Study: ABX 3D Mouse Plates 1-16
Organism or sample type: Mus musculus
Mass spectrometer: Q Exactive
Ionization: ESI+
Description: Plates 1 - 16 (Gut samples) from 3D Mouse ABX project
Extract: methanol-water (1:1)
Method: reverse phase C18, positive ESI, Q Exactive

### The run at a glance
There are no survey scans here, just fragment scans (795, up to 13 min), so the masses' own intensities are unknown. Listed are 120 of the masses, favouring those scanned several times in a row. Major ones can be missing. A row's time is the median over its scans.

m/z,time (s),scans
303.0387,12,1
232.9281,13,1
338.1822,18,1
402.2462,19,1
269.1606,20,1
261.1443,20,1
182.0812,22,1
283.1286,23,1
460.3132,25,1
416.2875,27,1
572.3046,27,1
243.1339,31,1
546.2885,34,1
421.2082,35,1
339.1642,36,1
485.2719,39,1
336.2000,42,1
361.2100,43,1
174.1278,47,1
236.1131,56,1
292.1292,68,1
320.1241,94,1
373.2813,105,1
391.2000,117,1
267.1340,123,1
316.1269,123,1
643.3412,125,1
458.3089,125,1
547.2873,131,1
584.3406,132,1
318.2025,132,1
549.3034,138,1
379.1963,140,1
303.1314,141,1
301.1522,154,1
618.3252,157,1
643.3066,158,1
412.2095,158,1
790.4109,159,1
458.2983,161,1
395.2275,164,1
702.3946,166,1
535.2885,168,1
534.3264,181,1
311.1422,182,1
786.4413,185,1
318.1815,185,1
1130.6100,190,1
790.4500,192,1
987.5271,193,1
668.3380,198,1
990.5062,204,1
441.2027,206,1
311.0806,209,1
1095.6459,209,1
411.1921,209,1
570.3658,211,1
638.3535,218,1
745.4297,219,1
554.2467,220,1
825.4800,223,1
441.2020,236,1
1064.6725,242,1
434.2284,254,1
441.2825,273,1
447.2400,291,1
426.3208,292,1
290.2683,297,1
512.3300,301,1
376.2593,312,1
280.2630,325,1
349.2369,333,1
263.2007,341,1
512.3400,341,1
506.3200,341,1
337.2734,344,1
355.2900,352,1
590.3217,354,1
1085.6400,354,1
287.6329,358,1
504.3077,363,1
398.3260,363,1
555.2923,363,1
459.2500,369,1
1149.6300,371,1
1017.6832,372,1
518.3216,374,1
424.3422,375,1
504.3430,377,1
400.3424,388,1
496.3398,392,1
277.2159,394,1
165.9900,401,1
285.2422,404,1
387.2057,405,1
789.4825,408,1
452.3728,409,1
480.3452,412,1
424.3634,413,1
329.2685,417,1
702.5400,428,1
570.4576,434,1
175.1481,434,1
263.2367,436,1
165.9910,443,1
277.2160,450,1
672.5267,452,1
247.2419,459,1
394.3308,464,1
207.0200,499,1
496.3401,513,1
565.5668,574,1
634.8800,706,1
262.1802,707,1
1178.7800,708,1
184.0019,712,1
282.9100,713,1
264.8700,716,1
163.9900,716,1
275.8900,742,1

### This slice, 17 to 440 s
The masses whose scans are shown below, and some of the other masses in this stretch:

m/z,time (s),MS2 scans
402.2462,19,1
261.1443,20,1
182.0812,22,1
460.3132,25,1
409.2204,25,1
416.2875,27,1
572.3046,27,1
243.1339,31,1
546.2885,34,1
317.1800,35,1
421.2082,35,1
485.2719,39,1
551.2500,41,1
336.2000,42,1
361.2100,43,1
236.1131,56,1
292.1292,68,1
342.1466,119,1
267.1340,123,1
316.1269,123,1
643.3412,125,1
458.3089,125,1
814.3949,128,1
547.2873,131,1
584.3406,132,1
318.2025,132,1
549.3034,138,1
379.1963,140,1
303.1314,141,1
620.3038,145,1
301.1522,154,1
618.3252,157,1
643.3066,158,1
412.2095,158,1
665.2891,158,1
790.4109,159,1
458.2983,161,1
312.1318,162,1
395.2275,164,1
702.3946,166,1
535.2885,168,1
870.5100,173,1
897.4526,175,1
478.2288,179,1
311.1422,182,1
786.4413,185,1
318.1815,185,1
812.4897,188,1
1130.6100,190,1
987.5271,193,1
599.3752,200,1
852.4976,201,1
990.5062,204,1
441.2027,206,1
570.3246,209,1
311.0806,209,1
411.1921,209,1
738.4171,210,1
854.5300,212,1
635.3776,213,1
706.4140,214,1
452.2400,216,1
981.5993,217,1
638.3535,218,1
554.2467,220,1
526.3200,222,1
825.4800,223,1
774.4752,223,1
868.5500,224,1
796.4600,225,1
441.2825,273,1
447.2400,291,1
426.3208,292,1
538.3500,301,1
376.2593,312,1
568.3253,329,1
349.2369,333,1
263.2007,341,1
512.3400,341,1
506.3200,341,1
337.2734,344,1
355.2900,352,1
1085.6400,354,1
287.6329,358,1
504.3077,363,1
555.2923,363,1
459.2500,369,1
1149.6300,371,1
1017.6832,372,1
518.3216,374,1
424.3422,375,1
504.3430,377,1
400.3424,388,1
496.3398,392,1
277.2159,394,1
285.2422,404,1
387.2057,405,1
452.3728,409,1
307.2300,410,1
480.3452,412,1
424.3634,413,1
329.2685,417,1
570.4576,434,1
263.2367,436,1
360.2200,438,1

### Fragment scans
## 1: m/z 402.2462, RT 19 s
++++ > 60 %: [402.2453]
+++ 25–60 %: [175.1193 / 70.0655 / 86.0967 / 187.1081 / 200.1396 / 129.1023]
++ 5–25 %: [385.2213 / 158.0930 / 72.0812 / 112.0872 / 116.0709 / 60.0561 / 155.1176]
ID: Ion C16H32N7O5+, likely [M+H]+ of C16H31N7O5; structure open. Confidence 0.98.
Ranked candidates for C16H31N7O5 [M+H]+: Asn-Leu-Arg, CC(C)CC(NC(=O)C(N)CC(N)=O)C(=O)NC(CCCN=C(N)N)C(=O)O: 0.16 | asparagylisoleucylarginine, CCC(C)C(NC(=O)C(N)CC(N)=O)C(=O)NC(CCCN=C(N)N)C(=O)O: 0.12 | other: 0.72
Assigned peaks: m/z 70.0655 C4H8N+ | m/z 72.0812 C4H10N+ | m/z 86.0967 C5H12N+ | m/z 112.0872 C5H10N3+ | m/z 116.0709 C5H10NO2+ | m/z 129.1023 C6H13N2O+ | m/z 155.1176 C8H15N2O+ | m/z 158.0930 C6H12N3O2+ | m/z 175.1193 C6H15N4O2+ | m/z 187.1081 C8H15N2O3+ | m/z 200.1396 C9H18N3O2+ | m/z 385.2213 C16H29N6O5+ (NH3 lost) | m/z 402.2453 C16H32N7O5+ precursor

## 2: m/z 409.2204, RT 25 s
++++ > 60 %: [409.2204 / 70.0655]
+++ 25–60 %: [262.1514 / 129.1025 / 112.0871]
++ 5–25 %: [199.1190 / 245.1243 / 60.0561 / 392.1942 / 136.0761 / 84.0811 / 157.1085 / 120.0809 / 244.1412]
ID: Tentatively Arg-Ser-Phe, NC(N)=NCCCC(N)C(=O)NC(CO)C(=O)NC(Cc1ccccc1)C(=O)O or a related isomer (C18H28N6O5, [M+H]+). Confidence 0.62.
Assigned peaks: m/z 70.0655 C4H8N+ | m/z 84.0811 C5H10N+ | m/z 112.0871 C5H10N3+ | m/z 120.0809 C8H10N+ | m/z 129.1025 C6H13N2O+ | m/z 136.0761 C8H10NO+ | m/z 157.1085 C6H13N4O+ | m/z 199.1190 C8H15N4O2+ | m/z 244.1412 C9H18N5O3+ | m/z 245.1243 C9H17N4O4+ | m/z 262.1514 C9H20N5O4+ | m/z 392.1942 C18H26N5O5+ (NH3 lost) | m/z 409.2204 C18H29N6O5+ precursor

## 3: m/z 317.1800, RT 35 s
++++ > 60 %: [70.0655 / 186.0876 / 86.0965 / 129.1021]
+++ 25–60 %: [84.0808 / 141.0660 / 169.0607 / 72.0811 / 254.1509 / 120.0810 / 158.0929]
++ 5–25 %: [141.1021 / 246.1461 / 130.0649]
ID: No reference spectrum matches. Formula: undetermined. Fragments with one fitting formula: 169.0607 C7H9N2O3+, 141.1021 C7H13N2O+, 130.0649 C9H8N+, 129.1021 C6H13N2O+, 120.0810 C8H10N+, 86.0965 C5H12N+, 84.0808 C5H10N+, 72.0811 C4H10N+, 70.0655 C4H8N+.

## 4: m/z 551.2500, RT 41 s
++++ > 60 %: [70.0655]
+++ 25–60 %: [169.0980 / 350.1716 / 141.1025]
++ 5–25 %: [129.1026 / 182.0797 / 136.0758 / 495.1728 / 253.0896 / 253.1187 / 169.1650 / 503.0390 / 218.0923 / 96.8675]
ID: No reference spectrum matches. Formula candidates: C29H35N4O7+, score 0.09. Fragments with one fitting formula: 141.1025 C7H13N2O+, 136.0758 C8H10NO+, 129.1026 C6H13N2O+, 70.0655 C4H8N+.

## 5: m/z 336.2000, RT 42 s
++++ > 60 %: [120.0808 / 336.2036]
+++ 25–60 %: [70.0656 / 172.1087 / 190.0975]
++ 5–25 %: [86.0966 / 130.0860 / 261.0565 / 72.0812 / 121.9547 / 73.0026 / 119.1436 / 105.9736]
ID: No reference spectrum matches. Formula: undetermined. Fragments with one fitting formula: 120.0808 C8H10N+, 86.0966 C5H12N+, 72.0812 C4H10N+, 70.0656 C4H8N+.

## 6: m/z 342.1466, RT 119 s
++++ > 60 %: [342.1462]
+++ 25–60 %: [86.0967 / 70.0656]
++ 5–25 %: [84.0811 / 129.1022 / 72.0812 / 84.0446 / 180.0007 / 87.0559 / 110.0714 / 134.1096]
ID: Ion C13H25N3NaO4S+, likely [M+Na]+ of C13H25N3O4S; structure open. Another ion of the same compound would help confirm this. Confidence 0.75.
Assigned peaks: m/z 70.0656 C4H8N+ | m/z 72.0812 C4H10N+ | m/z 84.0446 C4H6NO+ | m/z 84.0811 C5H10N+ | m/z 86.0967 C5H12N+ | m/z 87.0559 C3H7N2O+ | m/z 110.0714 C5H8N3+ | m/z 129.1022 C6H13N2O+ | m/z 134.1096 C10H14+• | m/z 342.1462 C13H25N3NaO4S+ precursor

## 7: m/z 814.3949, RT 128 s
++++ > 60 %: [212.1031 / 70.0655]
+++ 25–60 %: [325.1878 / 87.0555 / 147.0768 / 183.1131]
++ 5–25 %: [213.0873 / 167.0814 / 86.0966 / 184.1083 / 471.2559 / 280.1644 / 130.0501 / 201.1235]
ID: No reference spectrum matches. Formula: undetermined. Fragments with one fitting formula: 147.0768 C5H11N2O3+, 130.0501 C5H8NO3+, 87.0555 C3H7N2O+, 86.0966 C5H12N+, 70.0655 C4H8N+.

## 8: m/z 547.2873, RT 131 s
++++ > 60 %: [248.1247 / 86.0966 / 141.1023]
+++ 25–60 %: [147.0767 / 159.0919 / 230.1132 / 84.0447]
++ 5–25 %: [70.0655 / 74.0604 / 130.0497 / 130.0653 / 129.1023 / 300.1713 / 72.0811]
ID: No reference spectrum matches. Formula candidates: C26H39N6O7+, score 0.21. Fragments with one fitting formula: 159.0919 C10H11N2+, 147.0767 C5H11N2O3+, 141.1023 C7H13N2O+, 130.0653 C9H8N+, 130.0497 C5H8NO3+, 129.1023 C6H13N2O+, 86.0966 C5H12N+, 84.0447 C4H6NO+, 74.0604 C3H8NO+, 72.0811 C4H10N+, 70.0655 C4H8N+.

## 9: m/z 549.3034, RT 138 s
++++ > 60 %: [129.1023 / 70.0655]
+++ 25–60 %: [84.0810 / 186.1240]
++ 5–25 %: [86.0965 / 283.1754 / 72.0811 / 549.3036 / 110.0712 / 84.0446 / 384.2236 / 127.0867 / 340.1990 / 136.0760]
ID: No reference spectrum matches. Formula candidates: C26H41N6O7+, score 0.27. Fragments with one fitting formula: 136.0760 C8H10NO+, 129.1023 C6H13N2O+, 127.0867 C6H11N2O+, 110.0712 C5H8N3+, 86.0965 C5H12N+, 84.0810 C5H10N+, 84.0446 C4H6NO+, 72.0811 C4H10N+, 70.0655 C4H8N+.

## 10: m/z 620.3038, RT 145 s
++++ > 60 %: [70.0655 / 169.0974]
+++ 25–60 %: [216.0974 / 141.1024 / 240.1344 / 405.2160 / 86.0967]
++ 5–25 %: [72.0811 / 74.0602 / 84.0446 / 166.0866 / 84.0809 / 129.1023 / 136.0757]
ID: Ion C28H42N7O9+, likely [M+H]+ of C28H41N7O9; structure open. Confidence 0.80.
Assigned peaks: m/z 70.0655 C4H8N+ | m/z 72.0811 C4H10N+ | m/z 74.0602 C3H8NO+ | m/z 84.0446 C4H6NO+ | m/z 84.0809 C5H10N+ | m/z 86.0967 C5H12N+ | m/z 129.1023 C6H13N2O+ | m/z 136.0757 C8H10NO+ | m/z 141.1024 C7H13N2O+ | m/z 166.0866 C9H12NO2+ | m/z 169.0974 C8H13N2O2+ | m/z 216.0974 C8H14N3O4+ | m/z 240.1344 C11H18N3O3+

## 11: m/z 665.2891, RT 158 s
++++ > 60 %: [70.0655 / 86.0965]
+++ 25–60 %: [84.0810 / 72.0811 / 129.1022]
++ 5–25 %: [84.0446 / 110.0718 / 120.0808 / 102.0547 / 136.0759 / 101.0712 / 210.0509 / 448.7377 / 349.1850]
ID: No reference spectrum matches. Formula: undetermined. Fragments with one fitting formula: 136.0759 C8H10NO+, 129.1022 C6H13N2O+, 120.0808 C8H10N+, 110.0718 C5H8N3+, 102.0547 C4H8NO2+, 101.0712 C4H9N2O+, 86.0965 C5H12N+, 84.0810 C5H10N+, 84.0446 C4H6NO+, 72.0811 C4H10N+, 70.0655 C4H8N+.

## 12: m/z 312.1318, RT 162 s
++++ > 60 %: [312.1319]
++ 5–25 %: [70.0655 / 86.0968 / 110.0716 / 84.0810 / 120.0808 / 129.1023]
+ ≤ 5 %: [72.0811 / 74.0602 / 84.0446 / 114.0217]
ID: Tentatively COC(=O)C(Cc1c[nH]c2ccccc12)NC(=O)C(C)N or a related isomer (C15H19N3O3, [M+Na]+). Another ion of the same compound would help confirm this. Confidence 0.63.
Assigned peaks: m/z 70.0655 C4H8N+ | m/z 72.0811 C4H10N+ | m/z 74.0602 C3H8NO+ | m/z 84.0446 C4H6NO+ | m/z 84.0810 C5H10N+ | m/z 86.0968 C5H12N+ | m/z 110.0716 C5H8N3+ | m/z 120.0808 C8H10N+ | m/z 129.1023 C6H13N2O+ | m/z 312.1319 C15H19N3NaO3+ precursor

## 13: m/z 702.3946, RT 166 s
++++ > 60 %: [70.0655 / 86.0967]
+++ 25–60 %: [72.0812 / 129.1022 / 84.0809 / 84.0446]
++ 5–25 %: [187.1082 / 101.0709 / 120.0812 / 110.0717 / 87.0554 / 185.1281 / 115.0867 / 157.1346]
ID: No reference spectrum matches. Formula: undetermined. Fragments with one fitting formula: 129.1022 C6H13N2O+, 120.0812 C8H10N+, 115.0867 C5H11N2O+, 110.0717 C5H8N3+, 101.0709 C4H9N2O+, 87.0554 C3H7N2O+, 86.0967 C5H12N+, 84.0809 C5H10N+, 84.0446 C4H6NO+, 72.0812 C4H10N+, 70.0655 C4H8N+.

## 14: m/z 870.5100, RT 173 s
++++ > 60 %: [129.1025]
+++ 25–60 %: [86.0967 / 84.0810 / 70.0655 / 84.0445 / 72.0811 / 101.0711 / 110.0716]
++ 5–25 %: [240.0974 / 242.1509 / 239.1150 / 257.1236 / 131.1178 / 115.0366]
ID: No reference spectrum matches. Formula: undetermined. Fragments with one fitting formula: 131.1178 C6H15N2O+, 129.1025 C6H13N2O+, 110.0716 C5H8N3+, 101.0711 C4H9N2O+, 86.0967 C5H12N+, 84.0810 C5H10N+, 84.0445 C4H6NO+, 72.0811 C4H10N+, 70.0655 C4H8N+.

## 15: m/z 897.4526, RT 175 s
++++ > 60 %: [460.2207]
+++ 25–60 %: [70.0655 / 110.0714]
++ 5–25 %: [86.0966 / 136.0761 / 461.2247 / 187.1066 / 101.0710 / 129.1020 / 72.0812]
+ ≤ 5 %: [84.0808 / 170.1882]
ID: Tentatively Dicoumaroyl Spermidine, O=C(C=Cc1ccc(O)cc1)NCCCCNCCCNC(=O)C=Cc1ccc(O)cc1 or a related isomer (C25H31N3O4, [2M+Na]+). Another ion of the same compound would help confirm this. Confidence 0.51.
Assigned peaks: m/z 70.0655 C4H8N+ | m/z 72.0812 C4H10N+ | m/z 84.0808 C5H10N+ | m/z 86.0966 C5H12N+ | m/z 101.0710 C4H9N2O+ | m/z 110.0714 C5H8N3+ | m/z 129.1020 C6H13N2O+ | m/z 136.0761 C8H10NO+

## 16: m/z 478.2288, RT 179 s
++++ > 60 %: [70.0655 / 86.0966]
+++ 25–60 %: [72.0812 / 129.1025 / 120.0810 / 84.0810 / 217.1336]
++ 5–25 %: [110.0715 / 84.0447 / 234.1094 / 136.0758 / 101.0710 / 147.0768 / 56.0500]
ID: Ion C22H32N5O7+, likely [M+H]+ of C22H31N5O7; structure open. A better scan would help confirm this. Confidence 0.87.
Ranked candidates for C22H31N5O7 [M+H]+: NC(=O)CCC(NC(=O)C(CO)NC(=O)C(Cc1ccccc1)NC(=O)C1CCCN1)C(=O)O (in silico): 0.18 | other: 0.82
Assigned peaks: m/z 56.0500 C3H6N+ | m/z 70.0655 C4H8N+ | m/z 72.0812 C4H10N+ | m/z 84.0447 C4H6NO+ | m/z 84.0810 C5H10N+ | m/z 86.0966 C5H12N+ | m/z 101.0710 C4H9N2O+ | m/z 110.0715 C5H8N3+ | m/z 120.0810 C8H10N+ | m/z 129.1025 C6H13N2O+ | m/z 136.0758 C8H10NO+ | m/z 147.0768 C5H11N2O3+ | m/z 217.1336 C13H17N2O+ | m/z 234.1094 C8H16N3O5+

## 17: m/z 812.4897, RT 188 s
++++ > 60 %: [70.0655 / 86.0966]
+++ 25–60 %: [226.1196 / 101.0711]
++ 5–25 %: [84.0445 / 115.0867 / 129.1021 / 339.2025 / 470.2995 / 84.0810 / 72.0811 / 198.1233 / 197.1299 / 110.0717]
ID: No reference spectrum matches. Formula: undetermined. Fragments with one fitting formula: 129.1021 C6H13N2O+, 115.0867 C5H11N2O+, 110.0717 C5H8N3+, 101.0711 C4H9N2O+, 86.0966 C5H12N+, 84.0810 C5H10N+, 84.0445 C4H6NO+, 72.0811 C4H10N+, 70.0655 C4H8N+.

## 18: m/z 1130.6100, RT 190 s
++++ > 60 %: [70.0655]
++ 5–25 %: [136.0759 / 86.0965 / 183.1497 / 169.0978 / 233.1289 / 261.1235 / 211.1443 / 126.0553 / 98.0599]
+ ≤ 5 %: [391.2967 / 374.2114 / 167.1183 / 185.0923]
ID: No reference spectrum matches. Formula: undetermined. Fragments with one fitting formula: 169.0978 C8H13N2O2+, 136.0759 C8H10NO+, 126.0553 C6H8NO2+, 98.0599 C5H8NO+, 86.0965 C5H12N+, 70.0655 C4H8N+.

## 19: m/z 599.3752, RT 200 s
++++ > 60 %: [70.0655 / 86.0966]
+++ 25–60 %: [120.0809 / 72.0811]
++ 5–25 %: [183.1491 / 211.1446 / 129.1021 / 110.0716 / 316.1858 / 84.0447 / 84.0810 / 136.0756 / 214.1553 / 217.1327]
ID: Ion formula probably C28H51N6O8+. Another ion of the same compound would help confirm this. Confidence 0.83.
Assigned peaks: m/z 70.0655 C4H8N+ | m/z 72.0811 C4H10N+ | m/z 84.0447 C4H6NO+ | m/z 84.0810 C5H10N+ | m/z 86.0966 C5H12N+ | m/z 110.0716 C5H8N3+ | m/z 120.0809 C8H10N+ | m/z 129.1021 C6H13N2O+ | m/z 136.0756 C8H10NO+ | m/z 183.1491 C10H19N2O+ | m/z 211.1446 C11H19N2O2+ | m/z 214.1553 C10H20N3O2+ | m/z 316.1858 C12H24N6O4+•

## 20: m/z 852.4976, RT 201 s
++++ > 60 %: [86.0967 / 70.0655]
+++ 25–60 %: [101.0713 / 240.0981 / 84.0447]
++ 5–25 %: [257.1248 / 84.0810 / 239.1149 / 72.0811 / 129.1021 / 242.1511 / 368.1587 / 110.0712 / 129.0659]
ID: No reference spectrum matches. Formula: undetermined. Fragments with one fitting formula: 129.1021 C6H13N2O+, 129.0659 C5H9N2O2+, 110.0712 C5H8N3+, 101.0713 C4H9N2O+, 86.0967 C5H12N+, 84.0810 C5H10N+, 84.0447 C4H6NO+, 72.0811 C4H10N+, 70.0655 C4H8N+.

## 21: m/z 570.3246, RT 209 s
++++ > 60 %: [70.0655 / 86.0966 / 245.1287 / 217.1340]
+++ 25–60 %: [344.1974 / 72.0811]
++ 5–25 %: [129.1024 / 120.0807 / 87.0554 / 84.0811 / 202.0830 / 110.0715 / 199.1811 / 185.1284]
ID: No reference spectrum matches. Formula: undetermined. Fragments with one fitting formula: 129.1024 C6H13N2O+, 120.0807 C8H10N+, 110.0715 C5H8N3+, 87.0554 C3H7N2O+, 86.0966 C5H12N+, 84.0811 C5H10N+, 72.0811 C4H10N+, 70.0655 C4H8N+.

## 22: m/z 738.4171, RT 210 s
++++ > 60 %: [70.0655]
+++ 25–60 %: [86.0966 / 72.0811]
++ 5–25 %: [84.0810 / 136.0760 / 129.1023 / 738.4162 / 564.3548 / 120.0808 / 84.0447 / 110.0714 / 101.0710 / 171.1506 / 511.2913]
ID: Ion C36H57N7NaO8+, likely [M+Na]+ of C36H57N7O8; structure open. Another ion of the same compound would help confirm this. Confidence 0.83.
Assigned peaks: m/z 70.0655 C4H8N+ | m/z 72.0811 C4H10N+ | m/z 84.0447 C4H6NO+ | m/z 84.0810 C5H10N+ | m/z 86.0966 C5H12N+ | m/z 101.0710 C4H9N2O+ | m/z 110.0714 C5H8N3+ | m/z 120.0808 C8H10N+ | m/z 129.1023 C6H13N2O+ | m/z 136.0760 C8H10NO+ | m/z 738.4162 C36H57N7NaO8+ precursor

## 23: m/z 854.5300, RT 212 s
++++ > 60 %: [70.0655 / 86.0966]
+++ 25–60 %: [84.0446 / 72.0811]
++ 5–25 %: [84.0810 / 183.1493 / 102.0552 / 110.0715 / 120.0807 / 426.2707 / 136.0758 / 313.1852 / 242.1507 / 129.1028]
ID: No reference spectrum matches. Formula: undetermined. Fragments with one fitting formula: 136.0758 C8H10NO+, 129.1028 C6H13N2O+, 120.0807 C8H10N+, 110.0715 C5H8N3+, 102.0552 C4H8NO2+, 86.0966 C5H12N+, 84.0810 C5H10N+, 84.0446 C4H6NO+, 72.0811 C4H10N+, 70.0655 C4H8N+.

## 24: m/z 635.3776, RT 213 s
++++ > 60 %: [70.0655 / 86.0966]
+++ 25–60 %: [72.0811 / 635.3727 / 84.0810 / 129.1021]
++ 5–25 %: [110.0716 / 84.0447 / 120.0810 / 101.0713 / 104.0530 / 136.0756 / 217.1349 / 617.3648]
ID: Ion formula probably C31H51N6O8+. Another ion of the same compound would help confirm this. Confidence 0.69.
Assigned peaks: m/z 70.0655 C4H8N+ | m/z 72.0811 C4H10N+ | m/z 84.0447 C4H6NO+ | m/z 84.0810 C5H10N+ | m/z 86.0966 C5H12N+ | m/z 101.0713 C4H9N2O+ | m/z 110.0716 C5H8N3+ | m/z 120.0810 C8H10N+ | m/z 129.1021 C6H13N2O+ | m/z 136.0756 C8H10NO+ | m/z 617.3648 C31H49N6O7+ (H2O lost) | m/z 635.3727 C31H51N6O8+ precursor

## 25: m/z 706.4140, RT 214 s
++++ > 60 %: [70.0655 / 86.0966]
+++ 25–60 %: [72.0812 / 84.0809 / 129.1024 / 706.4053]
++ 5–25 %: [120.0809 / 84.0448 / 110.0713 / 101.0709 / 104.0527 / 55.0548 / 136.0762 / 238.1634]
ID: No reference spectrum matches. Formula: undetermined. Fragments with one fitting formula: 136.0762 C8H10NO+, 129.1024 C6H13N2O+, 120.0809 C8H10N+, 110.0713 C5H8N3+, 101.0709 C4H9N2O+, 86.0966 C5H12N+, 84.0809 C5H10N+, 84.0448 C4H6NO+, 72.0812 C4H10N+, 70.0655 C4H8N+, 55.0548 C4H7+.

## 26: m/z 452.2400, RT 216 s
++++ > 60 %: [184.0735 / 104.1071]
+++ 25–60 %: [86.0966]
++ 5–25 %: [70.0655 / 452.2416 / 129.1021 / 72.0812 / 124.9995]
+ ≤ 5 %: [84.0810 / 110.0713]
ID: Ion C20H39NO8P+, likely [M+H]+ of C20H38NO8P; structure open. Confidence 0.82.
Assigned peaks: m/z 70.0655 C4H8N+ | m/z 72.0812 C4H10N+ | m/z 84.0810 C5H10N+ | m/z 86.0966 C5H12N+ | m/z 104.1071 C5H14NO+ | m/z 124.9995 C2H6O4P+ | m/z 184.0735 C5H15NO4P+ | m/z 452.2416 C20H39NO8P+ precursor

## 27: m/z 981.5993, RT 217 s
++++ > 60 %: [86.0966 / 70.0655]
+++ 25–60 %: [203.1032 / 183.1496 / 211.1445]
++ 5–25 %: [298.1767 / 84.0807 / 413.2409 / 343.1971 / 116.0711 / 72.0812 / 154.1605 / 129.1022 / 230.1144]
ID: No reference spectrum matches. Formula: undetermined. Fragments with one fitting formula: 129.1022 C6H13N2O+, 116.0711 C5H10NO2+, 86.0966 C5H12N+, 84.0807 C5H10N+, 72.0812 C4H10N+, 70.0655 C4H8N+.

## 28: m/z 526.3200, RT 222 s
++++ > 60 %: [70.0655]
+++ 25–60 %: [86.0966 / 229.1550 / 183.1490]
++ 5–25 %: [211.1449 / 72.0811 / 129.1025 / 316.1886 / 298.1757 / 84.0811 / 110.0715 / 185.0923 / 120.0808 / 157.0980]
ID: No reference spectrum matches. Formula: undetermined. Fragments with one fitting formula: 157.0980 C7H13N2O2+, 129.1025 C6H13N2O+, 120.0808 C8H10N+, 110.0715 C5H8N3+, 86.0966 C5H12N+, 84.0811 C5H10N+, 72.0811 C4H10N+, 70.0655 C4H8N+.

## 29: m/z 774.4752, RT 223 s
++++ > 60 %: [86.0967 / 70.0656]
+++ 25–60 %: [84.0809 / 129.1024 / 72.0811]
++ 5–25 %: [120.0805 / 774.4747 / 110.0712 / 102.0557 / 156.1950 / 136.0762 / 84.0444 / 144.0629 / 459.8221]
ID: Ion C37H65N7NaO9+, likely [M+Na]+ of C37H65N7O9; structure open. Confidence 0.85. Likely class: Polypeptides. Another ion of the same compound would help confirm this.
Assigned peaks: m/z 70.0656 C4H8N+ | m/z 72.0811 C4H10N+ | m/z 84.0444 C4H6NO+ | m/z 84.0809 C5H10N+ | m/z 86.0967 C5H12N+ | m/z 102.0557 C4H8NO2+ | m/z 110.0712 C5H8N3+ | m/z 120.0805 C8H10N+ | m/z 129.1024 C6H13N2O+ | m/z 136.0762 C8H10NO+ | m/z 774.4747 C37H65N7NaO9+ precursor

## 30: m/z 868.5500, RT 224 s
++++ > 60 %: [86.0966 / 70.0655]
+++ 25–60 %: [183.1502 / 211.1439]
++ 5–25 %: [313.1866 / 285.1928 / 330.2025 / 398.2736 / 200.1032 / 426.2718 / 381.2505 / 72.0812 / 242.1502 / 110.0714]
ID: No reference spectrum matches. Formula: undetermined. Fragments with one fitting formula: 110.0714 C5H8N3+, 86.0966 C5H12N+, 72.0812 C4H10N+, 70.0655 C4H8N+.

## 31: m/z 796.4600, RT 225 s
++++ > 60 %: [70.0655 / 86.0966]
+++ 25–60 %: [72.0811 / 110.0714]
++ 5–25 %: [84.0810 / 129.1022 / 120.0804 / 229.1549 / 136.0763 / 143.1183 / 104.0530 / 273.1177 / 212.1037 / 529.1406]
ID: Appears at about the same time as scan 29, and together they fit one molecule, C37H65N7O9, as [M+Na]+ there and [M+2Na-H]+ here. Without that clue: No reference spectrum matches. Formula: undetermined. Fragments with one fitting formula: 143.1183 C7H15N2O+, 136.0763 C8H10NO+, 129.1022 C6H13N2O+, 120.0804 C8H10N+, 110.0714 C5H8N3+, 86.0966 C5H12N+, 84.0810 C5H10N+, 72.0811 C4H10N+, 70.0655 C4H8N+.

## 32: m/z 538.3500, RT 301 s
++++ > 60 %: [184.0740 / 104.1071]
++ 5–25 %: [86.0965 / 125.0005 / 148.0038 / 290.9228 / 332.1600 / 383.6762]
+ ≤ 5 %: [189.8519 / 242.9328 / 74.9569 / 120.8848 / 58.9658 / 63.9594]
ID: Probably LPC 18:1;O, C26H52NO8P, as [M+H]+. Confidence 0.89.
Assigned peaks: m/z 86.0965 C5H12N+ | m/z 104.1071 C5H14NO+ | m/z 125.0005 C2H6O4P+ | m/z 184.0740 C5H15NO4P+

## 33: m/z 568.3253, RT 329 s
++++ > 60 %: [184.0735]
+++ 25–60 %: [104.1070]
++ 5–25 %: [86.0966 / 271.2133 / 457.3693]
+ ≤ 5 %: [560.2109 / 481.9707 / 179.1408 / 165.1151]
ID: Tentatively the lipid PC 18:1;O2 (C26H50NO10P, [M+H]+). Confidence 0.81.
Assigned peaks: m/z 86.0966 C5H12N+ | m/z 104.1070 C5H14NO+ | m/z 184.0735 C5H15NO4P+

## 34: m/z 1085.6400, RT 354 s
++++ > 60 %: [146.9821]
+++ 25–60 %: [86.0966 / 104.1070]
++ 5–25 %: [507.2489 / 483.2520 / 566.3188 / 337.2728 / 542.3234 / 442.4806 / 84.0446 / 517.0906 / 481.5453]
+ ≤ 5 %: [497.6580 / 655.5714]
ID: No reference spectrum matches. Formula: undetermined. Fragments with one fitting formula: 104.1070 C5H14NO+, 86.0966 C5H12N+, 84.0446 C4H6NO+.

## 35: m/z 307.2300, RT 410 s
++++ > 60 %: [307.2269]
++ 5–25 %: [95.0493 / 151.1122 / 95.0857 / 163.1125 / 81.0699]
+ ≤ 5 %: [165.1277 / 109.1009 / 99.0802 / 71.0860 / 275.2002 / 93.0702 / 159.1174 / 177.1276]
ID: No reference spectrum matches. Formula candidates: C16H35O3S+, score 0.83. The first would be C16H34O3S as [M+H]+. If C16H35O3S+: assigned product ions: 165.1277 C11H17O+, 151.1122 C10H15O+, 109.1009 C8H13+, 99.0802 C6H11O+, 95.0857 C7H11+, 95.0493 C6H7O+, 93.0702 C7H9+, 81.0699 C6H9+, 71.0860 C5H11+.

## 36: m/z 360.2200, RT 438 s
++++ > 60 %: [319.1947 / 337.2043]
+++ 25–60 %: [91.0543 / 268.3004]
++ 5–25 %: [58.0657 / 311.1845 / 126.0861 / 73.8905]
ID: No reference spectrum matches. Formula: undetermined. Fragments with one fitting formula: 91.0543 C7H7+, 58.0657 C3H8N+.

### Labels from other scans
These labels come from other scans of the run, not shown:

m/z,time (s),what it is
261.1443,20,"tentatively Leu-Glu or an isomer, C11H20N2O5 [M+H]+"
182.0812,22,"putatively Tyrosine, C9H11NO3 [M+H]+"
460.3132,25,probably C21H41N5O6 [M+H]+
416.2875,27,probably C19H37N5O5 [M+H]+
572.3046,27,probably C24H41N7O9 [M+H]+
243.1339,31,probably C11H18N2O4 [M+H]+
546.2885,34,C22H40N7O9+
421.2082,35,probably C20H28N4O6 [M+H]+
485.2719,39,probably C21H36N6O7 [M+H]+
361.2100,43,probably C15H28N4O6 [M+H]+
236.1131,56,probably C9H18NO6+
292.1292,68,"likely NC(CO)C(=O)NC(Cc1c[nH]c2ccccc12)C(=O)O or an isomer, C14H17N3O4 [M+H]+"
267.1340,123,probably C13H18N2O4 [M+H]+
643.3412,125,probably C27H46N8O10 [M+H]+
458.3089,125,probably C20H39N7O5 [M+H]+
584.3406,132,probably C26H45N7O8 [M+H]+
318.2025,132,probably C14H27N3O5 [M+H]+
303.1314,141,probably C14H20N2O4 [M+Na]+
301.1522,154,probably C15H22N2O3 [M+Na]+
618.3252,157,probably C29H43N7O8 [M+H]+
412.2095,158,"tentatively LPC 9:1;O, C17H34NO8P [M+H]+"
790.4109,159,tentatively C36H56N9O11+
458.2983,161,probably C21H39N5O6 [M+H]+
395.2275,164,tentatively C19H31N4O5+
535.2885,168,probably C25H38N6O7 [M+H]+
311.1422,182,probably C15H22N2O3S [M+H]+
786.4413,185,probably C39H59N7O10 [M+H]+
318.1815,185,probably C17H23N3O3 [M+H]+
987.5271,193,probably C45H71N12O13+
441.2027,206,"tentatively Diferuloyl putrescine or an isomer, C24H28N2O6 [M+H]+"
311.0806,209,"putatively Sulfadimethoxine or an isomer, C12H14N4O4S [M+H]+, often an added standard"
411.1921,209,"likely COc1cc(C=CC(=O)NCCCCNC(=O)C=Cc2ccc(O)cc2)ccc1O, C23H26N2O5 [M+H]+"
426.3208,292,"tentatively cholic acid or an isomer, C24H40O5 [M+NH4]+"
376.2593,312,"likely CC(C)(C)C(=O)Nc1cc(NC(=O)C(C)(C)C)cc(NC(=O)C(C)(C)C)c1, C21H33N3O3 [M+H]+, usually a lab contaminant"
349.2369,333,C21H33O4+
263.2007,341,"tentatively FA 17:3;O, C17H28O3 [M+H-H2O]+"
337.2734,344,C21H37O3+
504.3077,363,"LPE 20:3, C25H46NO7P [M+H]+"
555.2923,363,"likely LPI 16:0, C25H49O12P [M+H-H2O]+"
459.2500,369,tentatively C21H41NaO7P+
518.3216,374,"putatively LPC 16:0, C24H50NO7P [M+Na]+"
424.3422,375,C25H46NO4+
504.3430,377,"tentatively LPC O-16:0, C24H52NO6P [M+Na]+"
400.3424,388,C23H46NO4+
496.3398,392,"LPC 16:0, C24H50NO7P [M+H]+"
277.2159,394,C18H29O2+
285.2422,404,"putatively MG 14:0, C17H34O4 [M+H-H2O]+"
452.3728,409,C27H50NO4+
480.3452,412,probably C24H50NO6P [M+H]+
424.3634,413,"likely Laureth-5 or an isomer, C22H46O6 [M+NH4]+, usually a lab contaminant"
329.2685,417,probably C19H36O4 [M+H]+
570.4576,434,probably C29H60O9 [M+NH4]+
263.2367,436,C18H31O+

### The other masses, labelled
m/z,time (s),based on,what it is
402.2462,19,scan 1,probably C16H31N7O5 [M+H]+
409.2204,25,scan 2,"tentatively Arg-Ser-Phe or an isomer, C18H28N6O5 [M+H]+"
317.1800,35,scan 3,unknown
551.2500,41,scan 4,unknown
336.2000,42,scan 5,unknown
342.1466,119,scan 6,probably C13H25N3O4S [M+Na]+
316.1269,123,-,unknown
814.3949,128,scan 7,unknown
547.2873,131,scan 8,unknown
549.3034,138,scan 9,unknown
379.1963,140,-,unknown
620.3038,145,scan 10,probably C28H41N7O9 [M+H]+
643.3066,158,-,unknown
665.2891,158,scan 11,unknown
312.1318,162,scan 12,"tentatively COC(=O)C(Cc1c[nH]c2ccccc12)NC(=O)C(C)N or an isomer, C15H19N3O3 [M+Na]+"
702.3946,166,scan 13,unknown
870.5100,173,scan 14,unknown
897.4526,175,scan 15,"tentatively Dicoumaroyl Spermidine or an isomer, C25H31N3O4 [2M+Na]+"
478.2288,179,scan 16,probably C22H31N5O7 [M+H]+
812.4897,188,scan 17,unknown
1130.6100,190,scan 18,unknown
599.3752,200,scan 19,tentatively C28H51N6O8+
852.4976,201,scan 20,unknown
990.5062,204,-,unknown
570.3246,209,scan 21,unknown
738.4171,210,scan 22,probably C36H57N7O8 [M+Na]+
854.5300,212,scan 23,unknown
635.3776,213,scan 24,tentatively C31H51N6O8+
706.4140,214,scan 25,unknown
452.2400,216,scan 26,probably C20H38NO8P [M+H]+
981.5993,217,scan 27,unknown
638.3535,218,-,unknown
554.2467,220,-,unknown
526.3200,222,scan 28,unknown
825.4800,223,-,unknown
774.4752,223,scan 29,probably C37H65N7O9 [M+Na]+
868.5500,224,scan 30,unknown
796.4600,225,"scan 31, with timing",probably [M+2Na-H]+ of the molecule that gives 774.4752 (C37H65N7O9)
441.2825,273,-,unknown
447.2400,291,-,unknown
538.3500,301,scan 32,"likely LPC 18:1;O, C26H52NO8P [M+H]+"
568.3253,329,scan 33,"tentatively PC 18:1;O2, C26H50NO10P [M+H]+"
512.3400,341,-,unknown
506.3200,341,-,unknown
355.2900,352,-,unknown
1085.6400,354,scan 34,unknown
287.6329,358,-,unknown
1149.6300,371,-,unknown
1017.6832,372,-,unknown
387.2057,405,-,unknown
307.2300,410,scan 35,unknown
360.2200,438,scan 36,unknown

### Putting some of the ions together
- At 223 s, 2 masses probably come from one molecule, C37H65N7O9: 774.4752 [M+Na]+ and 796.4600 [M+2Na-H]+.